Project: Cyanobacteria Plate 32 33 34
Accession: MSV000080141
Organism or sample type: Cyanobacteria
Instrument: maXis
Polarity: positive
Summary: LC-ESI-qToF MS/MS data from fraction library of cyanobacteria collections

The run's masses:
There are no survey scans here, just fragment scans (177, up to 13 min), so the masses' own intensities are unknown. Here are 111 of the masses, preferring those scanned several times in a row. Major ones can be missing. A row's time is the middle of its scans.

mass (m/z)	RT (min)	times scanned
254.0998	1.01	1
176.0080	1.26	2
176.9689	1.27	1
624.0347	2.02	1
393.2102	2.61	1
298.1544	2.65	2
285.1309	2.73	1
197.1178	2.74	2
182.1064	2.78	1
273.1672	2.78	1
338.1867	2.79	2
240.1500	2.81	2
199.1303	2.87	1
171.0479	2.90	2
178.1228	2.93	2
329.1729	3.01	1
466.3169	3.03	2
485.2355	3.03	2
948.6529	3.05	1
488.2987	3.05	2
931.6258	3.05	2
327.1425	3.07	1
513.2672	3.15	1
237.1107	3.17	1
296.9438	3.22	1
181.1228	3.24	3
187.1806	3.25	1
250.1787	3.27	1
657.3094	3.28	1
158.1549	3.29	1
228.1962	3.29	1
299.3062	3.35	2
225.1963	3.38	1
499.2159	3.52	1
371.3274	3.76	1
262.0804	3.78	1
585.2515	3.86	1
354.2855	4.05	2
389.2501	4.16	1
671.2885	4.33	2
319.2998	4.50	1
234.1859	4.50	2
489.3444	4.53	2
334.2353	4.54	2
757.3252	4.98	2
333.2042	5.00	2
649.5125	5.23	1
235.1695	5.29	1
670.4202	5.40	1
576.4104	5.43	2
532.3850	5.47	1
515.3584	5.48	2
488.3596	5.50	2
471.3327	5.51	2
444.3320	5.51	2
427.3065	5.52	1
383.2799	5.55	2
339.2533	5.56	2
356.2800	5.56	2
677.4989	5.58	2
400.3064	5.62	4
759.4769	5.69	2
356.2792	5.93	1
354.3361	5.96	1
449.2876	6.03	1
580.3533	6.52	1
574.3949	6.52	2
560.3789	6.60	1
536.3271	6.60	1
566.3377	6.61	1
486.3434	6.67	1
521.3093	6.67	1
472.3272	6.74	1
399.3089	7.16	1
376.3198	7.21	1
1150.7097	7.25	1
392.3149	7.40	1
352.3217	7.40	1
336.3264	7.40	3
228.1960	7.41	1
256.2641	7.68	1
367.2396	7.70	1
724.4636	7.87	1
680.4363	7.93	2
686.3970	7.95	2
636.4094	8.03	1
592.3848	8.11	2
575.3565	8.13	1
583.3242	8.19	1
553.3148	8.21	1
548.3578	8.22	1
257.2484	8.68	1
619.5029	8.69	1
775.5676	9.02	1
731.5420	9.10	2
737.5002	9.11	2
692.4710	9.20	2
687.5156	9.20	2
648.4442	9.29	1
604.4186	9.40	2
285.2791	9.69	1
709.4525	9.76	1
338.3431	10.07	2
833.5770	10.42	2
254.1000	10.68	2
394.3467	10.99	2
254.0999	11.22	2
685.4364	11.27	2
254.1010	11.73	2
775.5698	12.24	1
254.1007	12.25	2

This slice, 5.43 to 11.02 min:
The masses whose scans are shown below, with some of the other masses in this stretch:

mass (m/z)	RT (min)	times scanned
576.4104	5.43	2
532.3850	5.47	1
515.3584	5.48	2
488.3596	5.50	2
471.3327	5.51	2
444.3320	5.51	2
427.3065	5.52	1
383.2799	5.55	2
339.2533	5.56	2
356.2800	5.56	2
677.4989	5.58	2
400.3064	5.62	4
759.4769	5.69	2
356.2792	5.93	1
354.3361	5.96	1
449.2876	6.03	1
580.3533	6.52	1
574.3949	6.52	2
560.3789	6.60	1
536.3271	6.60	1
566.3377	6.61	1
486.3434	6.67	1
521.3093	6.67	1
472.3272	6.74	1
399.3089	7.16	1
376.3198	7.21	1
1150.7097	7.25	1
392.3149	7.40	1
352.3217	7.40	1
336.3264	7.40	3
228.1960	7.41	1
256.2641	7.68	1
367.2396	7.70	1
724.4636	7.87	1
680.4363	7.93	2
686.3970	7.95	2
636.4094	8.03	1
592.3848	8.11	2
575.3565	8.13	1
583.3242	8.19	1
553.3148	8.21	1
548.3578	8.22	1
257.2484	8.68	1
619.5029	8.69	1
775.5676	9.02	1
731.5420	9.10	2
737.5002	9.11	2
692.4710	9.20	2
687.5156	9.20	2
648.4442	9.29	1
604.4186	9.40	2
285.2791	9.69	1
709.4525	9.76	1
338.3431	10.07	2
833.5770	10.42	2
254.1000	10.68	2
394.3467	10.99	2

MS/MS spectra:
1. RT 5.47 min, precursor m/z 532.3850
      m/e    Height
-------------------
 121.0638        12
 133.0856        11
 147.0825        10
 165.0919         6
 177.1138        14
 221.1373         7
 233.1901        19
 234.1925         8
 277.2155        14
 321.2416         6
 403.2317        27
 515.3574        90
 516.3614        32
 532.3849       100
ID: Likely CC(C)(C)CC(C)(C)c1ccc(OCCOCCOCCOCCOCCOCCOCCO)cc1 (C28H50O8, [M+NH4]+). Likely class: Benzene and substituted derivatives.
Peak assignments:
121.0638: C8H9O+
165.0919: C10H13O2+
233.1901: C16H25O+
277.2155: C18H29O2+
403.2317: C20H35O8+ (C8H19N lost)
515.3574: C28H51O8+ (NH3 lost)
532.3849: C28H54NO8+ (precursor)
Possible structures for C28H50O8 [M+NH4]+ (probability):
CC(C)(C)CC(C)(C)c1ccc(OCCOCCOCCOCCOCCOCCOCCO)cc1, p=75%
CCCCCC(C)(C)c1ccc(OCCOCCOCCOCCOCCOCCOCCO)cc1, p=4%
something else, p=21%

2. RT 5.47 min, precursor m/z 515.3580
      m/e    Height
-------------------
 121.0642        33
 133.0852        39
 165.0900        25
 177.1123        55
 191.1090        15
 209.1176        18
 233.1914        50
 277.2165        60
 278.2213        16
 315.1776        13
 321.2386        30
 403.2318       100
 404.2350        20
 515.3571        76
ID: Elutes with scan 1, and together they fit one molecule, C28H50O8, as [M+NH4]+ there and [M+H]+ here. Tentatively CC(C)(C)CC(C)(C)c1ccc(OCCOCCOCCOCCOCCOCCOCCO)cc1 (C28H50O8, [M+H]+).
Peak assignments:
121.0642: C8H9O+
165.0900: C10H13O2+
209.1176: C12H17O3+
233.1914: C16H25O+
277.2165: C18H29O2+
403.2318: C20H35O8+ (C8H16 lost)
515.3571: C28H51O8+ (precursor)
Possible structures for C28H50O8 [M+H]+ (probability):
CC(C)(C)CC(C)(C)c1ccc(OCCOCCOCCOCCOCCOCCOCCO)cc1, p=63%
something else, p=37%

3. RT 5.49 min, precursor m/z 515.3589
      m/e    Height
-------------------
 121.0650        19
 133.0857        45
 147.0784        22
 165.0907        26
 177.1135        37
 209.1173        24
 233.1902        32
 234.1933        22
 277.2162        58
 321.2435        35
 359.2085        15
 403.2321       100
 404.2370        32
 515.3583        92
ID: Appears at about the same time as scan 1, and together they fit one molecule, C28H50O8, as [M+NH4]+ there and [M+H]+ here. Tentatively CC(C)(C)CC(C)(C)c1ccc(OCCOCCOCCOCCOCCOCCOCCO)cc1 (C28H50O8, [M+H]+). Likely class: Benzene and substituted derivatives.
Peak assignments:
121.0650: C8H9O+
165.0907: C10H13O2+
209.1173: C12H17O3+
233.1902: C16H25O+
277.2162: C18H29O2+
321.2435: C20H33O3+ (C8H18O5 lost)
359.2085: C18H31O7+ (C10H20O lost)
403.2321: C20H35O8+ (C8H16 lost)
515.3583: C28H51O8+ (precursor)
Possible structures for C28H50O8 [M+H]+ (probability):
CC(C)(C)CC(C)(C)c1ccc(OCCOCCOCCOCCOCCOCCOCCO)cc1, p=63%
something else, p=37%

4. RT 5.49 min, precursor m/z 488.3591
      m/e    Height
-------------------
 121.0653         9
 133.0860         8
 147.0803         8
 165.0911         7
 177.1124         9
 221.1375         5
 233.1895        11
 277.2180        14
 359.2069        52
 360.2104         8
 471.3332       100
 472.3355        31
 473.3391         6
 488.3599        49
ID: Likely CC(C)(C)CC(C)(C)c1ccc(OCCOCCOCCOCCOCCOCCO)cc1 (C26H46O7, [M+NH4]+). Likely class: Benzene and substituted derivatives.
Peak assignments:
121.0653: C8H9O+
147.0803: C10H11O+
165.0911: C10H13O2+
233.1895: C16H25O+
359.2069: C18H31O7+ (C8H19N lost)
471.3332: C26H47O7+ (NH3 lost)
488.3599: C26H50NO7+ (precursor)
Possible structures for C26H46O7 [M+NH4]+ (probability):
CC(C)(C)CC(C)(C)c1ccc(OCCOCCOCCOCCOCCOCCO)cc1, p=75%
something else, p=25%

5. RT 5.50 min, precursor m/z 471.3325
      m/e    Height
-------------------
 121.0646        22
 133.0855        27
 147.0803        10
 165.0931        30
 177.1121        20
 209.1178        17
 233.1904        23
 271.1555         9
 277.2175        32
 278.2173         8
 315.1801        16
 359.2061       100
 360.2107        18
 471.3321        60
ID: Appears at about the same time as scan 4, and the two masses fit one molecule, C26H46O7, as [M+NH4]+ there and [M+H]+ here. Tentatively CC(C)(C)CC(C)(C)c1ccc(OCCOCCOCCOCCOCCOCCO)cc1 (C26H46O7, [M+H]+). Likely class: Benzene and substituted derivatives.
Peak assignments:
121.0646: C8H9O+
147.0803: C10H11O+
209.1178: C12H17O3+
233.1904: C16H25O+
271.1555: C14H23O5+
277.2175: C18H29O2+ (C8H18O5 lost)
315.1801: C16H27O6+ (C10H20O lost)
359.2061: C18H31O7+ (C8H16 lost)
471.3321: C26H47O7+ (precursor)
Possible structures for C26H46O7 [M+H]+ (probability):
CC(C)(C)CC(C)(C)c1ccc(OCCOCCOCCOCCOCCOCCO)cc1, p=59%
something else, p=41%

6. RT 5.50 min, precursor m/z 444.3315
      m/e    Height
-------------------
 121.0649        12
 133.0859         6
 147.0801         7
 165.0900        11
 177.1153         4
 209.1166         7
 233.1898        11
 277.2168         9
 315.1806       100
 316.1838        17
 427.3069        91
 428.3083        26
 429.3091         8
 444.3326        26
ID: Likely CC(C)(C)CC(C)(C)c1ccc(OCCOCCOCCOCCOCCO)cc1 (C24H42O6, [M+NH4]+).
Peak assignments:
121.0649: C8H9O+
147.0801: C10H11O+
165.0900: C10H13O2+
209.1166: C12H17O3+
233.1898: C16H25O+
315.1806: C16H27O6+ (C8H19N lost)
427.3069: C24H43O6+ (NH3 lost)
444.3326: C24H46NO6+ (precursor)
Possible structures for C24H42O6 [M+NH4]+ (probability):
CC(C)(C)CC(C)(C)c1ccc(OCCOCCOCCOCCOCCO)cc1, p=75%
CCCCCC(C)(C)c1ccc(OCCOCCOCCOCCOCCO)cc1, p=5%
something else, p=20%

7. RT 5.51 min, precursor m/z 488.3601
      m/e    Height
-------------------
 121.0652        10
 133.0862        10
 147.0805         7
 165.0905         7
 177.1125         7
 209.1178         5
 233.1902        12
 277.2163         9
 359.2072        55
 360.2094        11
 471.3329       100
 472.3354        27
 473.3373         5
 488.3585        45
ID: Likely CC(C)(C)CC(C)(C)c1ccc(OCCOCCOCCOCCOCCOCCO)cc1 (C26H46O7, [M+NH4]+). Likely class: Benzene and substituted derivatives.
Peak assignments:
121.0652: C8H9O+
147.0805: C10H11O+
165.0905: C10H13O2+
209.1178: C12H17O3+
233.1902: C16H25O+
359.2072: C18H31O7+ (C8H19N lost)
471.3329: C26H47O7+ (NH3 lost)
488.3585: C26H50NO7+ (precursor)
Possible structures for C26H46O7 [M+NH4]+ (probability):
CC(C)(C)CC(C)(C)c1ccc(OCCOCCOCCOCCOCCOCCO)cc1, p=76%
something else, p=24%

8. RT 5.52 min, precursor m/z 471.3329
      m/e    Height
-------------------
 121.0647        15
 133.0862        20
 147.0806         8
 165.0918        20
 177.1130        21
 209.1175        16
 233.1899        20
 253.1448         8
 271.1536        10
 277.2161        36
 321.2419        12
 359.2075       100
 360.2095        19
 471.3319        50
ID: Appears at about the same time as scan 4, and the two masses fit one molecule, C26H46O7, as [M+NH4]+ there and [M+H]+ here. Tentatively CC(C)(C)CC(C)(C)c1ccc(OCCOCCOCCOCCOCCOCCO)cc1 (C26H46O7, [M+H]+). Likely class: Benzene and substituted derivatives.
Peak assignments:
121.0647: C8H9O+
147.0806: C10H11O+
165.0918: C10H13O2+
209.1175: C12H17O3+
233.1899: C16H25O+
253.1448: C14H21O4+
271.1536: C14H23O5+
277.2161: C18H29O2+ (C8H18O5 lost)
321.2419: C20H33O3+ (C6H14O4 lost)
359.2075: C18H31O7+ (C8H16 lost)
471.3319: C26H47O7+ (precursor)
Possible structures for C26H46O7 [M+H]+ (probability):
CC(C)(C)CC(C)(C)c1ccc(OCCOCCOCCOCCOCCOCCO)cc1, p=60%
something else, p=40%

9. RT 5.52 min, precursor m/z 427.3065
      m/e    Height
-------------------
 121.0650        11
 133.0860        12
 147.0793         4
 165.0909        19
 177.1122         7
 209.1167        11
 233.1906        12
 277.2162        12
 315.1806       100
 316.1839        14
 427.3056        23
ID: Appears at about the same time as scan 6, and the two masses fit one molecule, C24H42O6, as [M+NH4]+ there and [M+H]+ here. Likely CC(C)(C)CC(C)(C)c1ccc(OCCOCCOCCOCCOCCO)cc1 (C24H42O6, [M+H]+).
Peak assignments:
121.0650: C8H9O+
147.0793: C10H11O+
165.0909: C10H13O2+
209.1167: C12H17O3+
233.1906: C16H25O+ (C8H18O5 lost)
277.2162: C18H29O2+ (C6H14O4 lost)
315.1806: C16H27O6+ (C8H16 lost)
427.3056: C24H43O6+ (precursor)
Possible structures for C24H42O6 [M+H]+ (probability):
CC(C)(C)CC(C)(C)c1ccc(OCCOCCOCCOCCOCCO)cc1, p=73%
something else, p=27%

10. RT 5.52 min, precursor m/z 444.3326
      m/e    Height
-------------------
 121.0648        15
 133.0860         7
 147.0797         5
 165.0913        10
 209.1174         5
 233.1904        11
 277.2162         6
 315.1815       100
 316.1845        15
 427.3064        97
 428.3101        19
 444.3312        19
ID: Likely CC(C)(C)CC(C)(C)c1ccc(OCCOCCOCCOCCOCCO)cc1 (C24H42O6, [M+NH4]+).
Peak assignments:
121.0648: C8H9O+
147.0797: C10H11O+
165.0913: C10H13O2+
209.1174: C12H17O3+
233.1904: C16H25O+
315.1815: C16H27O6+ (C8H19N lost)
427.3064: C24H43O6+ (NH3 lost)
444.3312: C24H46NO6+ (precursor)
Possible structures for C24H42O6 [M+NH4]+ (probability):
CC(C)(C)CC(C)(C)c1ccc(OCCOCCOCCOCCOCCO)cc1, p=75%
CCCCCC(C)(C)c1ccc(OCCOCCOCCOCCOCCO)cc1, p=5%
something else, p=20%

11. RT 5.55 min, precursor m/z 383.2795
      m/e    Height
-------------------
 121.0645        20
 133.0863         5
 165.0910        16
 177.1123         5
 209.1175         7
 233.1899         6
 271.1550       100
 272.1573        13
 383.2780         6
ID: Tentatively Triton X-45(n=4), CC(C)(C)CC(C)(C)c1ccc(OCCOCCOCCOCCO)cc1 (C22H38O5, [M+H]+).
Peak assignments:
121.0645: C8H9O+
165.0910: C10H13O2+
209.1175: C12H17O3+ (C10H22O2 lost)
233.1899: C16H25O+ (C6H14O4 lost)
271.1550: C14H23O5+ (C8H16 lost)
383.2780: C22H39O5+ (precursor)
Possible structures for C22H38O5 [M+H]+ (probability):
Triton X-45(n=4), CC(C)(C)CC(C)(C)c1ccc(OCCOCCOCCOCCO)cc1, p=70%
CCCCCC(C)(C)c1ccc(OCCOCCOCCOCCO)cc1, p=4%
something else, p=26%

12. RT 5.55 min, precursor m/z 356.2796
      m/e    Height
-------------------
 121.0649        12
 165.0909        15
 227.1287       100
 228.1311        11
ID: Tentatively CC(C)(C)CC(C)(C)c1ccc(OCCOCCOCCO)cc1 (C20H34O4, [M+NH4]+).
Peak assignments:
121.0649: C8H9O+
165.0909: C10H13O2+
227.1287: C12H19O4+ (C8H19N lost)
Possible structures for C20H34O4 [M+NH4]+ (probability):
CC(C)(C)CC(C)(C)c1ccc(OCCOCCOCCO)cc1, p=63%
CCCCCC(C)(C)c1ccc(OCCOCCOCCO)cc1, p=6%
something else, p=31%

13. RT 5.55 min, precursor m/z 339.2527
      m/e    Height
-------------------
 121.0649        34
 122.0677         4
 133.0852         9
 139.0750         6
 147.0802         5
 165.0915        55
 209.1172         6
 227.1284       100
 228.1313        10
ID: Comes out with scan 12, and the two masses fit one molecule, C20H34O4, as [M+NH4]+ there and [M+H]+ here. Tentatively CC(C)(C)CC(C)(C)c1ccc(OCCOCCOCCO)cc1 (C20H34O4, [M+H]+).
Peak assignments:
121.0649: C8H9O+
139.0750: C8H11O2+
147.0802: C10H11O+
165.0915: C10H13O2+ (C10H22O2 lost)
209.1172: C12H17O3+ (C8H18O lost)
227.1284: C12H19O4+ (C8H16 lost)
Possible structures for C20H34O4 [M+H]+ (probability):
CC(C)(C)CC(C)(C)c1ccc(OCCOCCOCCO)cc1, p=67%
CCCCCC(C)(C)c1ccc(OCCOCCOCCO)cc1, p=3%
something else, p=30%

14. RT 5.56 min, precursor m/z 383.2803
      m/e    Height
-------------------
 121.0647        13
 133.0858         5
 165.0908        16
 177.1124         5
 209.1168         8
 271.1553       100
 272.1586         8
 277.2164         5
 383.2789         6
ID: Tentatively Triton X-45(n=4), CC(C)(C)CC(C)(C)c1ccc(OCCOCCOCCOCCO)cc1 (C22H38O5, [M+H]+).
Peak assignments:
121.0647: C8H9O+
165.0908: C10H13O2+
209.1168: C12H17O3+ (C10H22O2 lost)
271.1553: C14H23O5+ (C8H16 lost)
277.2164: C18H29O2+ (C4H10O3 lost)
383.2789: C22H39O5+ (precursor)
Possible structures for C22H38O5 [M+H]+ (probability):
Triton X-45(n=4), CC(C)(C)CC(C)(C)c1ccc(OCCOCCOCCOCCO)cc1, p=70%
CCCCCC(C)(C)c1ccc(OCCOCCOCCOCCO)cc1, p=4%
something else, p=26%

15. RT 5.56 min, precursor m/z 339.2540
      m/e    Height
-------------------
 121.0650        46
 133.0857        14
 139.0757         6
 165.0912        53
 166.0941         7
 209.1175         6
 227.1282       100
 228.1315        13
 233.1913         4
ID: Elutes with scan 12, and the two masses fit one molecule, C20H34O4, as [M+NH4]+ there and [M+H]+ here. Tentatively CC(C)(C)CC(C)(C)c1ccc(OCCOCCOCCO)cc1 (C20H34O4, [M+H]+).
Peak assignments:
121.0650: C8H9O+
139.0757: C8H11O2+
165.0912: C10H13O2+ (C10H22O2 lost)
209.1175: C12H17O3+ (C8H18O lost)
227.1282: C12H19O4+ (C8H16 lost)
233.1913: C16H25O+ (C4H10O3 lost)
Possible structures for C20H34O4 [M+H]+ (probability):
CC(C)(C)CC(C)(C)c1ccc(OCCOCCOCCO)cc1, p=67%
CCCCCC(C)(C)c1ccc(OCCOCCOCCO)cc1, p=3%
something else, p=30%

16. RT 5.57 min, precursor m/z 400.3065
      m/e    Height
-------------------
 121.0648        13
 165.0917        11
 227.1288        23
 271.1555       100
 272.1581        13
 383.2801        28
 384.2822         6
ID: Elutes with scan 11, and the two masses fit one molecule, C22H38O5, as [M+H]+ there and [M+NH4]+ here. Tentatively Triton X-45(n=4), CC(C)(C)CC(C)(C)c1ccc(OCCOCCOCCOCCO)cc1 (C22H38O5, [M+NH4]+). Likely class: Benzene and substituted derivatives.
Peak assignments:
121.0648: C8H9O+
165.0917: C10H13O2+
227.1288: C12H19O4+ (C10H23NO lost)
271.1555: C14H23O5+ (C8H19N lost)
383.2801: C22H39O5+ (NH3 lost)
Possible structures for C22H38O5 [M+NH4]+ (probability):
Triton X-45(n=4), CC(C)(C)CC(C)(C)c1ccc(OCCOCCOCCOCCO)cc1, p=67%
CCCCCC(C)(C)c1ccc(OCCOCCOCCOCCO)cc1, p=3%
something else, p=30%

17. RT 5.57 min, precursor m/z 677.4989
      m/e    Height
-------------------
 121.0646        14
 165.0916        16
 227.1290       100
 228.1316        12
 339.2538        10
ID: Elutes with scan 12, and together they fit one molecule, C20H34O4, as [M+NH4]+ there and [2M+H]+ here. That would make the ion C40H69O8+.
Peak assignments:
121.0646: C8H9O+
165.0916: C10H13O2+
227.1290: C12H19O4+
339.2538: C20H35O4+

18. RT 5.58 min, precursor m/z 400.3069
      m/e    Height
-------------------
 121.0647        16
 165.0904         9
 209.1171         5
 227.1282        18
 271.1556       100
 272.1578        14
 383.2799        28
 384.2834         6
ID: Elutes with scan 11, and together they fit one molecule, C22H38O5, as [M+H]+ there and [M+NH4]+ here. Tentatively Triton X-45(n=4), CC(C)(C)CC(C)(C)c1ccc(OCCOCCOCCOCCO)cc1 (C22H38O5, [M+NH4]+).
Peak assignments:
121.0647: C8H9O+
165.0904: C10H13O2+
209.1171: C12H17O3+
227.1282: C12H19O4+ (C10H23NO lost)
271.1556: C14H23O5+ (C8H19N lost)
383.2799: C22H39O5+ (NH3 lost)
Possible structures for C22H38O5 [M+NH4]+ (probability):
Triton X-45(n=4), CC(C)(C)CC(C)(C)c1ccc(OCCOCCOCCOCCO)cc1, p=67%
CCCCCC(C)(C)c1ccc(OCCOCCOCCOCCO)cc1, p=3%
something else, p=30%

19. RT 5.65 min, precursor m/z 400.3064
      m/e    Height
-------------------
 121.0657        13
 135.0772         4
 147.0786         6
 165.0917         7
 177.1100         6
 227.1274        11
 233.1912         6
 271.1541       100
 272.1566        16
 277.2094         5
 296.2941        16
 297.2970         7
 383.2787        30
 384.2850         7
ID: Elutes with scan 11, and the two masses fit one molecule, C22H38O5, as [M+H]+ there and [M+NH4]+ here. Tentatively Triton X-45(n=4), CC(C)(C)CC(C)(C)c1ccc(OCCOCCOCCOCCO)cc1 (C22H38O5, [M+NH4]+). Likely class: Benzene and substituted derivatives.
Peak assignments:
121.0657: C8H9O+
165.0917: C10H13O2+
227.1274: C12H19O4+ (C10H23NO lost)
271.1541: C14H23O5+ (C8H19N lost)
296.2941: C19H38NO+ (C3H4O4 lost)
383.2787: C22H39O5+ (NH3 lost)
Possible structures for C22H38O5 [M+NH4]+ (probability):
Triton X-45(n=4), CC(C)(C)CC(C)(C)c1ccc(OCCOCCOCCOCCO)cc1, p=66%
CCCCCC(C)(C)c1ccc(OCCOCCOCCOCCO)cc1, p=3%
something else, p=31%

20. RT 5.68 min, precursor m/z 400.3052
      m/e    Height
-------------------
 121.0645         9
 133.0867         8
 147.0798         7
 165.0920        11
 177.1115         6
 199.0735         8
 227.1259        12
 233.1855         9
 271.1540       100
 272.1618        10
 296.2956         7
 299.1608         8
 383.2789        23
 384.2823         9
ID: Elutes with scan 11, and together they fit one molecule, C22H38O5, as [M+H]+ there and [M+NH4]+ here. Tentatively Triton X-45(n=4), CC(C)(C)CC(C)(C)c1ccc(OCCOCCOCCOCCO)cc1 (C22H38O5, [M+NH4]+).
Peak assignments:
121.0645: C8H9O+
147.0798: C10H11O+
165.0920: C10H13O2+
271.1540: C14H23O5+ (C8H19N lost)
296.2956: C19H38NO+ (C3H4O4 lost)
383.2789: C22H39O5+ (NH3 lost)
Possible structures for C22H38O5 [M+NH4]+ (probability):
Triton X-45(n=4), CC(C)(C)CC(C)(C)c1ccc(OCCOCCOCCOCCO)cc1, p=65%
CCCCCC(C)(C)c1ccc(OCCOCCOCCOCCO)cc1, p=3%
something else, p=32%

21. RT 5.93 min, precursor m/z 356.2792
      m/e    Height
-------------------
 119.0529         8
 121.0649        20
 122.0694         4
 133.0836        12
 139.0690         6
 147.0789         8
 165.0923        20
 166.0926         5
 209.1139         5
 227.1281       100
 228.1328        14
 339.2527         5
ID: Ion formula probably C20H38NO4+. This ion alone may not settle the call.
Peak assignments:
121.0649: C8H9O+
227.1281: C12H19O4+ (C8H19N lost)
339.2527: C20H35O4+ (NH3 lost)

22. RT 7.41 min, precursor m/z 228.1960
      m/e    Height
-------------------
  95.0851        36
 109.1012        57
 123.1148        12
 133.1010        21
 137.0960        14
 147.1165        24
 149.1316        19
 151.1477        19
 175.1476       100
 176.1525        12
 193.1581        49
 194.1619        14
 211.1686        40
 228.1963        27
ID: The ion is C13H26NO2+.
Peak assignments:
95.0851: C7H11+ (C6H15NO2 lost)
109.1012: C8H13+ (C5H13NO2 lost)
133.1010: C10H13+
147.1165: C11H15+
149.1316: C11H17+
151.1477: C11H19+ (C2H7NO2 lost)
175.1476: C13H19+ (2 H2O + NH3 lost)
193.1581: C13H21O+ (H2O + NH3 lost)
211.1686: C13H23O2+ (NH3 lost)
228.1963: C13H26NO2+ (precursor)

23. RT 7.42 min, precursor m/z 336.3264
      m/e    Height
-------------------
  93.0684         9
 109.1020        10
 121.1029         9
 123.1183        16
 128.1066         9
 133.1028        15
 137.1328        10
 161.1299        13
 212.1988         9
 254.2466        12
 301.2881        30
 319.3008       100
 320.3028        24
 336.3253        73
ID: Ion formula probably C22H42NO+.
Peak assignments:
109.1020: C8H13+
128.1066: C7H14NO+
137.1328: C10H17+ (C12H25NO lost)
254.2466: C16H32NO+ (C6H10 lost)
301.2881: C22H37+ (H2O + NH3 lost)
319.3008: C22H39O+ (NH3 lost)
336.3253: C22H42NO+ (precursor)

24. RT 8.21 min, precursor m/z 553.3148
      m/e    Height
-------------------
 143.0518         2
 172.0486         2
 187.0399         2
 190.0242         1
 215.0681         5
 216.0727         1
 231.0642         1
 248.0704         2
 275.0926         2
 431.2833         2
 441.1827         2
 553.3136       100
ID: C31H46NaO7+; most likely C31H46O7 as [M+Na]+. No structure assigned. This ion alone may not settle the call.
Peak assignments:
172.0486: C9H9NaO2+•
187.0399: C11H7O3+
190.0242: C8H7NaO4+•
215.0681: C11H12NaO3+
275.0926: C15H15O5+
553.3136: C31H46NaO7+ (precursor)

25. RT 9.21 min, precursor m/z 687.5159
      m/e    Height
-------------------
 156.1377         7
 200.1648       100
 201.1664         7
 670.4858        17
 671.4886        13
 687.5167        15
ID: Level 4: C39H72N2NaO4S+.
Peak assignments:
156.1377: C9H18NO+
200.1648: C11H22NO2+
670.4858: C39H69NNaO4S+ (NH3 lost)
671.4886: C39H70NNaO4S+•
687.5167: C39H72N2NaO4S+ (precursor)

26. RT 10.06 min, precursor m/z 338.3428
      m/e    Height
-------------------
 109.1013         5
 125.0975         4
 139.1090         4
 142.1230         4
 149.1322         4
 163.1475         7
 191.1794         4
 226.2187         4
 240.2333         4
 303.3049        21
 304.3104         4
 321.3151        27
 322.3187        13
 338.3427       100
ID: A weak lead: FA 22:1 amide, C22H43NO, [M+H]+.
Peak assignments:
109.1013: C8H13+
142.1230: C8H16NO+ (C14H28 lost)
149.1322: C11H17+
163.1475: C12H19+
240.2333: C15H30NO+ (C7H14 lost)
303.3049: C22H39+ (H2O + NH3 lost)
321.3151: C22H41O+ (NH3 lost)
338.3427: C22H44NO+ (precursor)

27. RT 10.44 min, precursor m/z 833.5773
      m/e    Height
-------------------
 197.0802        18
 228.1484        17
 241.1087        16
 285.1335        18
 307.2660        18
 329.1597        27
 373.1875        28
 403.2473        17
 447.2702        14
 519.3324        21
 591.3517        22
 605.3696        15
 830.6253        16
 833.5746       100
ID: No formula scored well. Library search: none.

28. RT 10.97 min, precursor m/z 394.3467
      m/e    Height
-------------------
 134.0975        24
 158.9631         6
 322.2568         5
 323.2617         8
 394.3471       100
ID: The ion is C28H44N+. This scan alone may not settle the call.

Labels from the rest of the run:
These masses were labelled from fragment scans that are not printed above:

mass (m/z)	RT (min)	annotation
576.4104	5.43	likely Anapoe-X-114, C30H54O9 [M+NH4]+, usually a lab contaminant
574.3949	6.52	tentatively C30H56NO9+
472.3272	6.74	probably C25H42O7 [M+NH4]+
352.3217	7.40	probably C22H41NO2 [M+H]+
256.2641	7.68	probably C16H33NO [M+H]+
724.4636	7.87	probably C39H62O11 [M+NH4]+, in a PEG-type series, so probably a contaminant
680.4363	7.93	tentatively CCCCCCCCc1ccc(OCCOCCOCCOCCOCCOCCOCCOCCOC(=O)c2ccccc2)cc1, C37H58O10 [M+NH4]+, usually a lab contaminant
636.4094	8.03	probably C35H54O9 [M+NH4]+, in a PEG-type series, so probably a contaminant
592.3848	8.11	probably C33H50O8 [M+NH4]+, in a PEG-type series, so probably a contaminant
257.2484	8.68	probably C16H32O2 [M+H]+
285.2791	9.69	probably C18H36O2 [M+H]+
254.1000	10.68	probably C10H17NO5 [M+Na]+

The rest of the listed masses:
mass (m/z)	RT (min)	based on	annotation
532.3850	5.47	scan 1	likely CC(C)(C)CC(C)(C)c1ccc(OCCOCCOCCOCCOCCOCCOCCO)cc1, C28H50O8 [M+NH4]+, usually a lab contaminant
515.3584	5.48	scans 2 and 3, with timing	probably [M+H]+ of the molecule that gives 532.3850 (C28H50O8), usually a lab contaminant
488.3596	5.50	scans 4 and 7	likely CC(C)(C)CC(C)(C)c1ccc(OCCOCCOCCOCCOCCOCCO)cc1, C26H46O7 [M+NH4]+, usually a lab contaminant
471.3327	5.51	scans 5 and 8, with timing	probably [M+H]+ of the molecule that gives 488.3596 (C26H46O7), usually a lab contaminant
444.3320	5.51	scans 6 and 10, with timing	probably [M+NH4]+ of the molecule that gives 427.3065 (likely CC(C)(C)CC(C)(C)c1ccc(OCCOCCOCCOCCOCCO)cc1), usually a lab contaminant
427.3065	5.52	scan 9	likely CC(C)(C)CC(C)(C)c1ccc(OCCOCCOCCOCCOCCO)cc1, C24H42O6 [M+H]+, usually a lab contaminant
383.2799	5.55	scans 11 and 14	tentatively Triton X-45(n=4), C22H38O5 [M+H]+, usually a lab contaminant
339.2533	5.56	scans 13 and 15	tentatively CC(C)(C)CC(C)(C)c1ccc(OCCOCCOCCO)cc1, C20H34O4 [M+H]+, usually a lab contaminant
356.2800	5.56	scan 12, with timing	probably [M+NH4]+ of the molecule that gives 339.2533 (tentatively CC(C)(C)CC(C)(C)c1ccc(OCCOCCOCCO)cc1), usually a lab contaminant
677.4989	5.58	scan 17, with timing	probably [2M+H]+ of the molecule that gives 339.2533 (tentatively CC(C)(C)CC(C)(C)c1ccc(OCCOCCOCCO)cc1), usually a lab contaminant
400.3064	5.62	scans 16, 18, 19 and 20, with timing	probably [M+NH4]+ of the molecule that gives 383.2799 (tentatively Triton X-45(n=4)), usually a lab contaminant
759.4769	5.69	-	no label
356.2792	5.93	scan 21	tentatively C20H38NO4+, in a PEG-type series, so probably a contaminant
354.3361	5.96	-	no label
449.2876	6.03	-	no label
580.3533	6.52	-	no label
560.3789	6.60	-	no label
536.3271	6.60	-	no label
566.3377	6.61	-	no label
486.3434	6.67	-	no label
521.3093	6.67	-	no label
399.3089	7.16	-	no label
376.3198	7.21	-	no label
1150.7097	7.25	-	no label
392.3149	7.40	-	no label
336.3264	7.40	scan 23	tentatively C22H42NO+
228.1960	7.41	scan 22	C13H26NO2+
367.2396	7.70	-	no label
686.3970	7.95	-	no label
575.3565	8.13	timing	probably [M+H]+ of the molecule that gives 592.3848 (C33H50O8), in a PEG-type series, so probably a contaminant
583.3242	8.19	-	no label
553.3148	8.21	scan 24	probably C31H46O7 [M+Na]+
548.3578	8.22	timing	probably [M+NH4]+ of the molecule that gives 553.3148 (C31H46O7)
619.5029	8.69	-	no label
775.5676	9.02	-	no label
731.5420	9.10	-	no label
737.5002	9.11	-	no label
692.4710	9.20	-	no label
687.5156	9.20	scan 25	C39H72N2NaO4S+
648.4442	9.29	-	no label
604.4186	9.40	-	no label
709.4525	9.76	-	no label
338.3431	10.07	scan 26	tentatively FA 22:1 amide, C22H43NO [M+H]+, usually a lab contaminant
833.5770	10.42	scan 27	no label
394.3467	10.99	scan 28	probably C28H44N+

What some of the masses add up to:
- At 5.47 min, 2 masses probably come from one molecule, likely CC(C)(C)CC(C)(C)c1ccc(OCCOCCOCCOCCOCCOCCOCCO)cc1 (C28H50O8), usually a lab contaminant: 532.3850 [M+NH4]+ and 515.3584 [M+H]+.
- At 5.50 min, 2 masses probably come from one molecule, likely CC(C)(C)CC(C)(C)c1ccc(OCCOCCOCCOCCOCCOCCO)cc1 (C26H46O7), usually a lab contaminant: 488.3596 [M+NH4]+ and 471.3327 [M+H]+.
- At 5.52 min, 2 masses probably come from one molecule, likely CC(C)(C)CC(C)(C)c1ccc(OCCOCCOCCOCCOCCO)cc1 (C24H42O6), usually a lab contaminant: 427.3065 [M+H]+ and 444.3320 [M+NH4]+.
- At 5.55 min, 2 masses probably come from one molecule, tentatively Triton X-45(n=4) (C22H38O5), usually a lab contaminant: 383.2799 [M+H]+ and 400.3064 [M+NH4]+.
- At 5.56 min, 3 masses probably come from one molecule, tentatively CC(C)(C)CC(C)(C)c1ccc(OCCOCCOCCO)cc1 (C20H34O4), usually a lab contaminant: 339.2533 [M+H]+, 356.2800 [M+NH4]+ and 677.4989 [2M+H]+.
- At 8.11 min, 2 masses probably come from one molecule, C33H50O8, in a PEG-type series, so probably a contaminant: 592.3848 [M+NH4]+ and 575.3565 [M+H]+.
- At 8.21 min, 2 masses probably come from one molecule, C31H46O7: 553.3148 [M+Na]+ and 548.3578 [M+NH4]+.